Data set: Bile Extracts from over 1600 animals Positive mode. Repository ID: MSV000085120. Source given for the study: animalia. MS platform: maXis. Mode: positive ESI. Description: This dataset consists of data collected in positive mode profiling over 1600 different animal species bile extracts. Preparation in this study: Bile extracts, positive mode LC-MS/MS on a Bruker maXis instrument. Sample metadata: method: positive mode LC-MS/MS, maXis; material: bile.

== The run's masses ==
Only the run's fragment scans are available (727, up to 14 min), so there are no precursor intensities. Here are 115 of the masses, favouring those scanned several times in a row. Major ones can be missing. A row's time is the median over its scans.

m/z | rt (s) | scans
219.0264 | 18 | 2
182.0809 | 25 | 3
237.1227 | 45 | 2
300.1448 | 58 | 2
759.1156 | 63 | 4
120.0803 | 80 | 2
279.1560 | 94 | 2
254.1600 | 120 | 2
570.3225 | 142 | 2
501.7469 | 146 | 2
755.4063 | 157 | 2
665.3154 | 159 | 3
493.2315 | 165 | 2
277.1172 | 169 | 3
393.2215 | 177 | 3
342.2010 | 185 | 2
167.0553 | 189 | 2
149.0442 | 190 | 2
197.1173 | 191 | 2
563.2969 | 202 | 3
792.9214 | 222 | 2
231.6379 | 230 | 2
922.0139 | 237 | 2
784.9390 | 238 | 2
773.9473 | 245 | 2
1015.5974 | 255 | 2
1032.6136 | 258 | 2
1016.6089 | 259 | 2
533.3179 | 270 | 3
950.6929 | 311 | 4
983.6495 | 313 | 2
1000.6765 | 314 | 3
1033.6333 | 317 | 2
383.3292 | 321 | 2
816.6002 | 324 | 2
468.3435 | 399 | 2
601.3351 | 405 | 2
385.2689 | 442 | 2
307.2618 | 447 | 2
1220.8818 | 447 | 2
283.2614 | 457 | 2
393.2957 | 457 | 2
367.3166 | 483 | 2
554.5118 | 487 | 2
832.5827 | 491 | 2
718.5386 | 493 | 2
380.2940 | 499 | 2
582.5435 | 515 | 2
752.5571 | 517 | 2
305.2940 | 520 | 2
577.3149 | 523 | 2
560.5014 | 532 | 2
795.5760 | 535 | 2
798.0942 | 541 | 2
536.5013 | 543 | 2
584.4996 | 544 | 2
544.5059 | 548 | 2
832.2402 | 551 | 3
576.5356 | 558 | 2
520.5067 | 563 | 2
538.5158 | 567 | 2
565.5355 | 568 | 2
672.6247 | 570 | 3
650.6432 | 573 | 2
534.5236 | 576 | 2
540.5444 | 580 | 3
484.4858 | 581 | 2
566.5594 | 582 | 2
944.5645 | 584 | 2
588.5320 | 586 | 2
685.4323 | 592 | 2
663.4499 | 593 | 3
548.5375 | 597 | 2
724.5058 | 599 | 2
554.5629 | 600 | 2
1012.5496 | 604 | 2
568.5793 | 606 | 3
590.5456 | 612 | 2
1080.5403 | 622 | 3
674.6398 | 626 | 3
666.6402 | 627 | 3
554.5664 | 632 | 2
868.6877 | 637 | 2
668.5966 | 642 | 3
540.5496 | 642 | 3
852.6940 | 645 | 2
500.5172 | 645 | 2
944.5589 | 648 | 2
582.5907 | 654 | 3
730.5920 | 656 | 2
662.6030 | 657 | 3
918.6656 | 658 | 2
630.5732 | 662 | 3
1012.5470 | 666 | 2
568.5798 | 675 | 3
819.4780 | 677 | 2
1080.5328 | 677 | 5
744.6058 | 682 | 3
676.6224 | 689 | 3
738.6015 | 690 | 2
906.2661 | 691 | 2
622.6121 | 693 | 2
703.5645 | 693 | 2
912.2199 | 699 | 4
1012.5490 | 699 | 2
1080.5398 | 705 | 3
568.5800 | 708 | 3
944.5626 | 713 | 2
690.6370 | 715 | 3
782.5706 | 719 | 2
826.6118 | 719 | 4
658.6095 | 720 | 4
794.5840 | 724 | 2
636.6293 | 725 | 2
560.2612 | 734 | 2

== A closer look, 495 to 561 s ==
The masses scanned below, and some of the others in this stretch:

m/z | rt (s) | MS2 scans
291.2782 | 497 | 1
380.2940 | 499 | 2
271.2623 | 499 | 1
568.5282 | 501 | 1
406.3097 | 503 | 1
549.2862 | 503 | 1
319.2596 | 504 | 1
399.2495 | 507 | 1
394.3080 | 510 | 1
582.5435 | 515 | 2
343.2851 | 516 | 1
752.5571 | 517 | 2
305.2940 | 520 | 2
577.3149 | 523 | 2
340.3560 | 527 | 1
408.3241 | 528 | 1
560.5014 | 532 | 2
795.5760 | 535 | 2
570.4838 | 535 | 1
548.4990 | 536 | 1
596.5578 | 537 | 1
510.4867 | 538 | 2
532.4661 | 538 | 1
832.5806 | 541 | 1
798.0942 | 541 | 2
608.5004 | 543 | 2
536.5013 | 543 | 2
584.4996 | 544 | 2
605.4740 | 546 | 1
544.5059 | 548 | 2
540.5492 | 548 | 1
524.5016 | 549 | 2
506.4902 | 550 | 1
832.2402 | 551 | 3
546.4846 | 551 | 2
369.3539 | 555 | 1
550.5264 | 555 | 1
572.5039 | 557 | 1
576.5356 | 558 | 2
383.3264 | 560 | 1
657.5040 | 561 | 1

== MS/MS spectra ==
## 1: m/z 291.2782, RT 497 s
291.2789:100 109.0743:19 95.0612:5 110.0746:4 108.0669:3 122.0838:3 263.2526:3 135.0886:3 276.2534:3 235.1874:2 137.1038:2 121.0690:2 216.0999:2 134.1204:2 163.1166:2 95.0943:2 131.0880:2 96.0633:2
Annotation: Ion formula probably C19H35N2+.

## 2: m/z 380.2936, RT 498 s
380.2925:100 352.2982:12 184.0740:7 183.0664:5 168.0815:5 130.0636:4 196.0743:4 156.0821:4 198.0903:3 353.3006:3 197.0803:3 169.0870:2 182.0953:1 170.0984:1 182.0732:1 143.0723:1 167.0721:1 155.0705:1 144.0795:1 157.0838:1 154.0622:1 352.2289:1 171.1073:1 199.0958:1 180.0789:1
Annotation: Precursor loses CO to 352.2982. Fragments with one fitting formula: 144.0795 C10H10N+.

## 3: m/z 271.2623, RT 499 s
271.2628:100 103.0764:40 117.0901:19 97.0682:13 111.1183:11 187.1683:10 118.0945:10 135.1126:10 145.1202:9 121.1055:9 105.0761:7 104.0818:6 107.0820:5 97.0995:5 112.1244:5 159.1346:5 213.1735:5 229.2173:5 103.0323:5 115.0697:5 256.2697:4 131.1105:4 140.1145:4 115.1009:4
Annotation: Composition C17H35O2+; not identified further.

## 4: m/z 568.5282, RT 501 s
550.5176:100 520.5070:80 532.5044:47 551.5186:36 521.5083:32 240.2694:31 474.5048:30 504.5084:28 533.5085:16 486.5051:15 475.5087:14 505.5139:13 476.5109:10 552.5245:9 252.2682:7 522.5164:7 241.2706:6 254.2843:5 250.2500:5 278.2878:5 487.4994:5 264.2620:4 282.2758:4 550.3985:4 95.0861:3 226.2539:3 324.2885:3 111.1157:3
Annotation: Ion formula probably C35H70NO4+. This scan alone may not settle the call. (p = 0.84).
Annotated peaks: 550.5176: C35H68NO3+ (H2O lost); 532.5044: C35H66NO2+ (2 H2O lost); 520.5070: C34H66NO2+ (CH4O2 lost); 504.5084: C34H66NO+ (CH2O2 + H2O lost); 254.2843: C17H36N+; 252.2682: C17H34N+

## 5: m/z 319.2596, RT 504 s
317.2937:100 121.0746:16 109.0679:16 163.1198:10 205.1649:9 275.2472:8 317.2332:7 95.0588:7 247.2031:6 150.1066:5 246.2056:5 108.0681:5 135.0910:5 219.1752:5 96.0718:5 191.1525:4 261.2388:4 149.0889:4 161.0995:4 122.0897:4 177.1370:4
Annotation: Composition C19H36NaO2+; not identified further. Another ion of the same compound would help confirm this. Much of the strong signal is not assigned to this ion.

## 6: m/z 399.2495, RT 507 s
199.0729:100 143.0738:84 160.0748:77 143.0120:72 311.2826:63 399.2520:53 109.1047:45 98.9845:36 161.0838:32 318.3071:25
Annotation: [M+H]+ of C18H39O7P; best candidate, uncertain: Tri(butoxyethyl)phosphate, CCCCOCCOP(=O)(OCCOCCCC)OCCOCCCC.

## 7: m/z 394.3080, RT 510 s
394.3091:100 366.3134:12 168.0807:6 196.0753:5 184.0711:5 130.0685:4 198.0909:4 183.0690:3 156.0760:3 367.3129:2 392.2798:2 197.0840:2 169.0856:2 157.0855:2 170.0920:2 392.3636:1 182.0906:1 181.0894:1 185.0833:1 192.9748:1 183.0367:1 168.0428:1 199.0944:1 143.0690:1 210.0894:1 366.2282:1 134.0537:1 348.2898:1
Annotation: Precursor loses CO to 366.3134. Formula candidates: C20H45NO4P+ 0.17.

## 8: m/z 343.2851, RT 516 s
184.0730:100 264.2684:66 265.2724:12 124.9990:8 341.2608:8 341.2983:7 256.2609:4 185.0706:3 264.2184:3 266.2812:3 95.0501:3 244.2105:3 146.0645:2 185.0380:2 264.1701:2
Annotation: Formula candidates: C21H35N4+ 0.09.

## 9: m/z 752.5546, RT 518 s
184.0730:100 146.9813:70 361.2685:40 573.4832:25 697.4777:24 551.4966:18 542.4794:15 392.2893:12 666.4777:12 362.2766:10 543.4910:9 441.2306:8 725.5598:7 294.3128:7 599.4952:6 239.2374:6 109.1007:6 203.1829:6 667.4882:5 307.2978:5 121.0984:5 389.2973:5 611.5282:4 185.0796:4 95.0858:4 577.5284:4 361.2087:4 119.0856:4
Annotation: Ion formula probably C43H79NO7P+. (p = 0.52).
Annotated peaks: 666.4777: C42H67O4P+•; 573.4832: C37H65O4+; 392.2893: C20H43NO4P+; 307.2978: C21H39O+; 294.3128: C20H40N+; 239.2374: C16H31O+; 185.0796: C9H13O4+; 184.0730: C5H15NO4P+; 109.1007: C8H13+; 95.0858: C7H11+

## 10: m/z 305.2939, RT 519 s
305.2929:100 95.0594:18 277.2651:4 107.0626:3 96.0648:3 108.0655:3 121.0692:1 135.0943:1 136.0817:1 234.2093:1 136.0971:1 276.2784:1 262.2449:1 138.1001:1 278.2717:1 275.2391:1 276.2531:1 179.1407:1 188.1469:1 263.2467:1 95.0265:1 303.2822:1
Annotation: Ion formula probably C20H37N2+. This scan alone may not settle the call. (p = 0.82).
Structure candidates for C20H36N2 [M+H]+, most likely first: 4-N-tetradecylbenzene-1,4-diamine, CCCCCCCCCCCCCCNc1ccc(N)cc1, p=0.31; none of these, p=0.69
Annotated peaks: 305.2929: C20H37N2+ precursor; 95.0594: C5H7N2+

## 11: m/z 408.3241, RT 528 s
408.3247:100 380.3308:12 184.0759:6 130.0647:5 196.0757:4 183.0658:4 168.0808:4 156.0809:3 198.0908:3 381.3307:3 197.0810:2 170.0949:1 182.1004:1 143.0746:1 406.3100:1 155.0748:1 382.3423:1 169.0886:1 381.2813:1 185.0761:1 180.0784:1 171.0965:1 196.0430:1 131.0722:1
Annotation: Precursor loses CO to 380.3308. Formula candidates: C28H42NO+ 0.83. Top candidate: [M+H]+ of C28H41NO. Assuming C28H42NO+: peaks explained: 380.3308 C27H42N+, 198.0908 C13H12NO+, 196.0757 C13H10NO+, 184.0759 C12H10NO+, 170.0949 C12H12N+, 168.0808 C12H10N+, 156.0809 C11H10N+, 130.0647 C9H8N+.

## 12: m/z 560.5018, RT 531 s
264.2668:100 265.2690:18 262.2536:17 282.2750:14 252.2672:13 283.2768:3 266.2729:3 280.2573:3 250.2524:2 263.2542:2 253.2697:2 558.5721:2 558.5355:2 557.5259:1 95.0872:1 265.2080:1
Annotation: Probably Cer 34:1;O2, C34H67NO3, as [M+Na]+. Another ion of the same compound would help confirm this. (p = 0.72).
Annotated peaks: 262.2536: C18H32N+; 252.2672: C17H34N+

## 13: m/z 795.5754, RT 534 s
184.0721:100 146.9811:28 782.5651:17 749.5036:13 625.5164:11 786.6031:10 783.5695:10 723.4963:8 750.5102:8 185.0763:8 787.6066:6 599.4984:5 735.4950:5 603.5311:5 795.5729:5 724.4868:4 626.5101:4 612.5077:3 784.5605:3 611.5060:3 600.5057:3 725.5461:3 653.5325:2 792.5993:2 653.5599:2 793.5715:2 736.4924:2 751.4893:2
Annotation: Ion formula probably C45H81NO8P+.

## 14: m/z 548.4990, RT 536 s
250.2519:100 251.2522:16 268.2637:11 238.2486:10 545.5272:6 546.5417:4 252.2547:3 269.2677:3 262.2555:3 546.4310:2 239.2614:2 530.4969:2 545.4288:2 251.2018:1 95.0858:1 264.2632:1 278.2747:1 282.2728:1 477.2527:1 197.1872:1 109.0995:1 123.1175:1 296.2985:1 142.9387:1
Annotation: A weak lead: Cer 35:3;O2, C35H65NO3, [M+H]+. (p = 0.53).
Annotated peaks: 268.2637: C17H34NO+; 250.2519: C17H32N+

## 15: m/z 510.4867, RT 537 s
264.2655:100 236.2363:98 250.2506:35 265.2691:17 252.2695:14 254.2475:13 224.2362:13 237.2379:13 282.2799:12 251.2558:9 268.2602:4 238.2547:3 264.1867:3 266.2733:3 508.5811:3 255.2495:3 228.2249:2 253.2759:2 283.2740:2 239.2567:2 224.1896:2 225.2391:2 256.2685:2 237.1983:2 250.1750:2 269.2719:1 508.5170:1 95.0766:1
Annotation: Level 3: Cer 32:1;O2 | C32H63NO3 | [M+H]+.
Annotated peaks: 254.2475: C16H32NO+; 250.2506: C17H32N+; 236.2363: C16H30N+; 224.2362: C15H30N+

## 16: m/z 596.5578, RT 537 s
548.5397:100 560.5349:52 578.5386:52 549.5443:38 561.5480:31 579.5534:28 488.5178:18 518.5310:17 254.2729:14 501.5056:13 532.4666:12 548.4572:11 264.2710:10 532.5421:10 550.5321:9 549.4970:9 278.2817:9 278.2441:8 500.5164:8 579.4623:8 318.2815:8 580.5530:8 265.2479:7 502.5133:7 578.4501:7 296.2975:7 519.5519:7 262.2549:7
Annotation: Likely formula C37H73NO4 ([M+H]+, ion C37H74NO4+). (p = 0.74).
Annotated peaks: 560.5349: C37H70NO2+ (2 H2O lost); 548.5397: C36H70NO2+ (CH4O2 lost); 532.5421: C36H70NO+ (CH2O2 + H2O lost); 500.5164: C35H66N+; 488.5178: C34H66N+; 278.2817: C19H36N+

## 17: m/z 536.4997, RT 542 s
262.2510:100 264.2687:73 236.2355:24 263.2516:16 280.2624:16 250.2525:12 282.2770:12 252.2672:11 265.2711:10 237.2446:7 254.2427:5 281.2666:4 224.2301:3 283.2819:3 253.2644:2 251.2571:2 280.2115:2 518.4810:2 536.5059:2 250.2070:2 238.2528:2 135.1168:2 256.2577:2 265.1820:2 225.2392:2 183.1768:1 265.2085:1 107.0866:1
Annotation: Lipid: Cer 34:2;O2 (C34H65NO3, [M+H]+).
Annotated peaks: 536.5059: C34H66NO3+ precursor; 282.2770: C18H36NO+; 280.2624: C18H34NO+; 264.2687: C18H34N+; 262.2510: C18H32N+; 252.2672: C17H34N+; 250.2525: C17H32N+; 236.2355: C16H30N+

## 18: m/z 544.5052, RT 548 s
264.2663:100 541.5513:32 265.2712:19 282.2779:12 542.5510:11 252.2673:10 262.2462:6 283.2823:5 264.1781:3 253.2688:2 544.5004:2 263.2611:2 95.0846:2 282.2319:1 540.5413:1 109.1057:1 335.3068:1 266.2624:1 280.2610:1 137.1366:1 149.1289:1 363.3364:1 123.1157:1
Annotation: Cer 18:1;O2/18:2, C36H67NO3, [M+H-H2O]+; ceramide by its class-specific fragments.
Annotated peaks: 544.5004: C36H66NO2+ precursor; 282.2779: C18H36NO+; 264.2663: C18H34N+; 252.2673: C17H34N+

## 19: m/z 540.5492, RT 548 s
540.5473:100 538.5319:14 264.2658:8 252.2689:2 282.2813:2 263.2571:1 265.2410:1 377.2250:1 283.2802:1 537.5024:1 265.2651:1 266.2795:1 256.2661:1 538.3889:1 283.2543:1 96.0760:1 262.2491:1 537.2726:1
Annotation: Likely inorganic or metal-containing ion. This scan alone may not settle the call. (p = 0.76)

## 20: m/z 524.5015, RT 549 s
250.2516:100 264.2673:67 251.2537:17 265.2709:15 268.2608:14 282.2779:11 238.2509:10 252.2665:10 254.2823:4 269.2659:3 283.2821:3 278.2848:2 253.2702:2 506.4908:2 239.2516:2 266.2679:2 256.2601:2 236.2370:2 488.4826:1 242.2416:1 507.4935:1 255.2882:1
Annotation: Cer 33:1;O2, C33H65NO3, [M+H]+; ceramide by its class-specific fragments.
Annotated peaks: 282.2779: C18H36NO+; 268.2608: C17H34NO+; 264.2673: C18H34N+; 254.2823: C17H36N+; 252.2665: C17H34N+; 250.2516: C17H32N+; 238.2509: C16H32N+

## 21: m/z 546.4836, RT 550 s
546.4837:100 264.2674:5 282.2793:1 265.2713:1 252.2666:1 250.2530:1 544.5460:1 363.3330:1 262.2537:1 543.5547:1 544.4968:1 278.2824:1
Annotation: Elutes with scan 20, and the two masses fit one molecule, C33H65NO3, as [M+H]+ there and [M+Na]+ here. From this scan alone: A weak lead: Cer 35:4;O2, C35H63NO3, [M+H]+. This scan alone may not settle the call. (p = 0.68).
Annotated peaks: 546.4837: C35H64NO3+ precursor; 282.2793: C18H36NO+; 278.2824: C19H36N+; 264.2674: C18H34N+; 252.2666: C17H34N+; 250.2530: C17H32N+

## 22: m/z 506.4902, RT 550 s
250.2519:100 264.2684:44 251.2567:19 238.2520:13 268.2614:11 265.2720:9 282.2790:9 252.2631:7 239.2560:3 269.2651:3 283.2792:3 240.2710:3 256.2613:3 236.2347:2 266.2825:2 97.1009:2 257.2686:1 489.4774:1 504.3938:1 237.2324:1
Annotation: Appears at about the same time as scan 20, and together they fit one molecule, C33H65NO3, as [M+H]+ there and [M+H-H2O]+ here. Fragments are those of a ceramide. Mass fits Cer 33:1;O2, C33H65NO3, as [M+H-H2O]+.
Annotated peaks: 282.2790: C18H36NO+; 268.2614: C17H34NO+; 264.2684: C18H34N+; 250.2519: C17H32N+; 238.2520: C16H32N+

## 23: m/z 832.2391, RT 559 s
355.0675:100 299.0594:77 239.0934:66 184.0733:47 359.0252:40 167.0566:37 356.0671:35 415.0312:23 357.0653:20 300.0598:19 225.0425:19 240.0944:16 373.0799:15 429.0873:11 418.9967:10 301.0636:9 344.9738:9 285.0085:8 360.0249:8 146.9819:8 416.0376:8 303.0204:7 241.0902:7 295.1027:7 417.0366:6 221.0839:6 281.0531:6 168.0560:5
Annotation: Likely siloxane background ion. (p = 0.95)

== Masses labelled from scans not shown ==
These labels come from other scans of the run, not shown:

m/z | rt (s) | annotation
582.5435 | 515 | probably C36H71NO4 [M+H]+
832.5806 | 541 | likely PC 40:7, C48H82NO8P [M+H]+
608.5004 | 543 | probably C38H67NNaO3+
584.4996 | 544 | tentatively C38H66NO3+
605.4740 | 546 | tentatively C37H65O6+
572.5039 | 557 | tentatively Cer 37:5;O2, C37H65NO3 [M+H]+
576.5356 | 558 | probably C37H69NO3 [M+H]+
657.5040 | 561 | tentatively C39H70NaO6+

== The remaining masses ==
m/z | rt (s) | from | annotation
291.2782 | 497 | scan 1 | tentatively C19H35N2+
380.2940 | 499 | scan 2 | unknown
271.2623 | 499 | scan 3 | probably C17H35O2+
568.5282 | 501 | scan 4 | tentatively C35H70NO4+
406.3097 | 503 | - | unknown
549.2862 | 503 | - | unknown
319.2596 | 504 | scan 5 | probably C19H36NaO2+ (the spectrum may be mixed)
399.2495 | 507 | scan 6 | tentatively Tri(butoxyethyl)phosphate, C18H39O7P [M+H]+, usually a lab contaminant
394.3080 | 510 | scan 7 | unknown
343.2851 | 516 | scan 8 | unknown
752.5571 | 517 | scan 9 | tentatively C43H79NO7P+
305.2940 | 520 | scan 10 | tentatively C20H37N2+
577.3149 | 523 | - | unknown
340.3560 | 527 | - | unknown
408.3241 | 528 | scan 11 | unknown
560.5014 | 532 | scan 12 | likely Cer 34:1;O2, C34H67NO3 [M+Na]+
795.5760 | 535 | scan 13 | perhaps an isotope peak of C45H81NO8P+
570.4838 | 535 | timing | probably [M+Na]+ of the molecule that gives 548.4990 (tentatively Cer 35:3;O2)
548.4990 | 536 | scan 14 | tentatively Cer 35:3;O2, C35H65NO3 [M+H]+
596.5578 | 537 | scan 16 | probably C37H73NO4 [M+H]+
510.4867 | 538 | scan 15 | Cer 32:1;O2, C32H63NO3 [M+H]+
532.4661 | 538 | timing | probably [M+Na]+ of the molecule that gives 510.4867 (Cer 32:1;O2)
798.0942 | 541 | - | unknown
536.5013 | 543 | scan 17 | Cer 34:2;O2, C34H65NO3 [M+H]+
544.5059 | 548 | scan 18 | Cer 18:1;O2/18:2, C36H67NO3 [M+H-H2O]+
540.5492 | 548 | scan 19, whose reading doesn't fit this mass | unknown
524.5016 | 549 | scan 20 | Cer 33:1;O2, C33H65NO3 [M+H]+
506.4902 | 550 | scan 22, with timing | probably [M+H-H2O]+ of the molecule that gives 524.5016 (Cer 33:1;O2)
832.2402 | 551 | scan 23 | probably a siloxane background ion
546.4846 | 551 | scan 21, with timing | tentatively Cer 35:4;O2, C35H63NO3 [M+H]+, though it may just be [M+Na]+ of the molecule that gives 524.5016 (Cer 33:1;O2)
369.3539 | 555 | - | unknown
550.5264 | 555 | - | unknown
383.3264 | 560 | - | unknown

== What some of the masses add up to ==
- At 536 s, 2 masses probably come from one molecule, tentatively Cer 35:3;O2 (C35H65NO3): 548.4990 [M+H]+ and 570.4838 [M+Na]+.
- At 538 s, 2 masses probably come from one molecule, Cer 32:1;O2 (C32H63NO3): 510.4867 [M+H]+ and 532.4661 [M+Na]+.
- At 549 s, 2 masses probably come from one molecule, Cer 33:1;O2 (C33H65NO3): 524.5016 [M+H]+ and 506.4902 [M+H-H2O]+.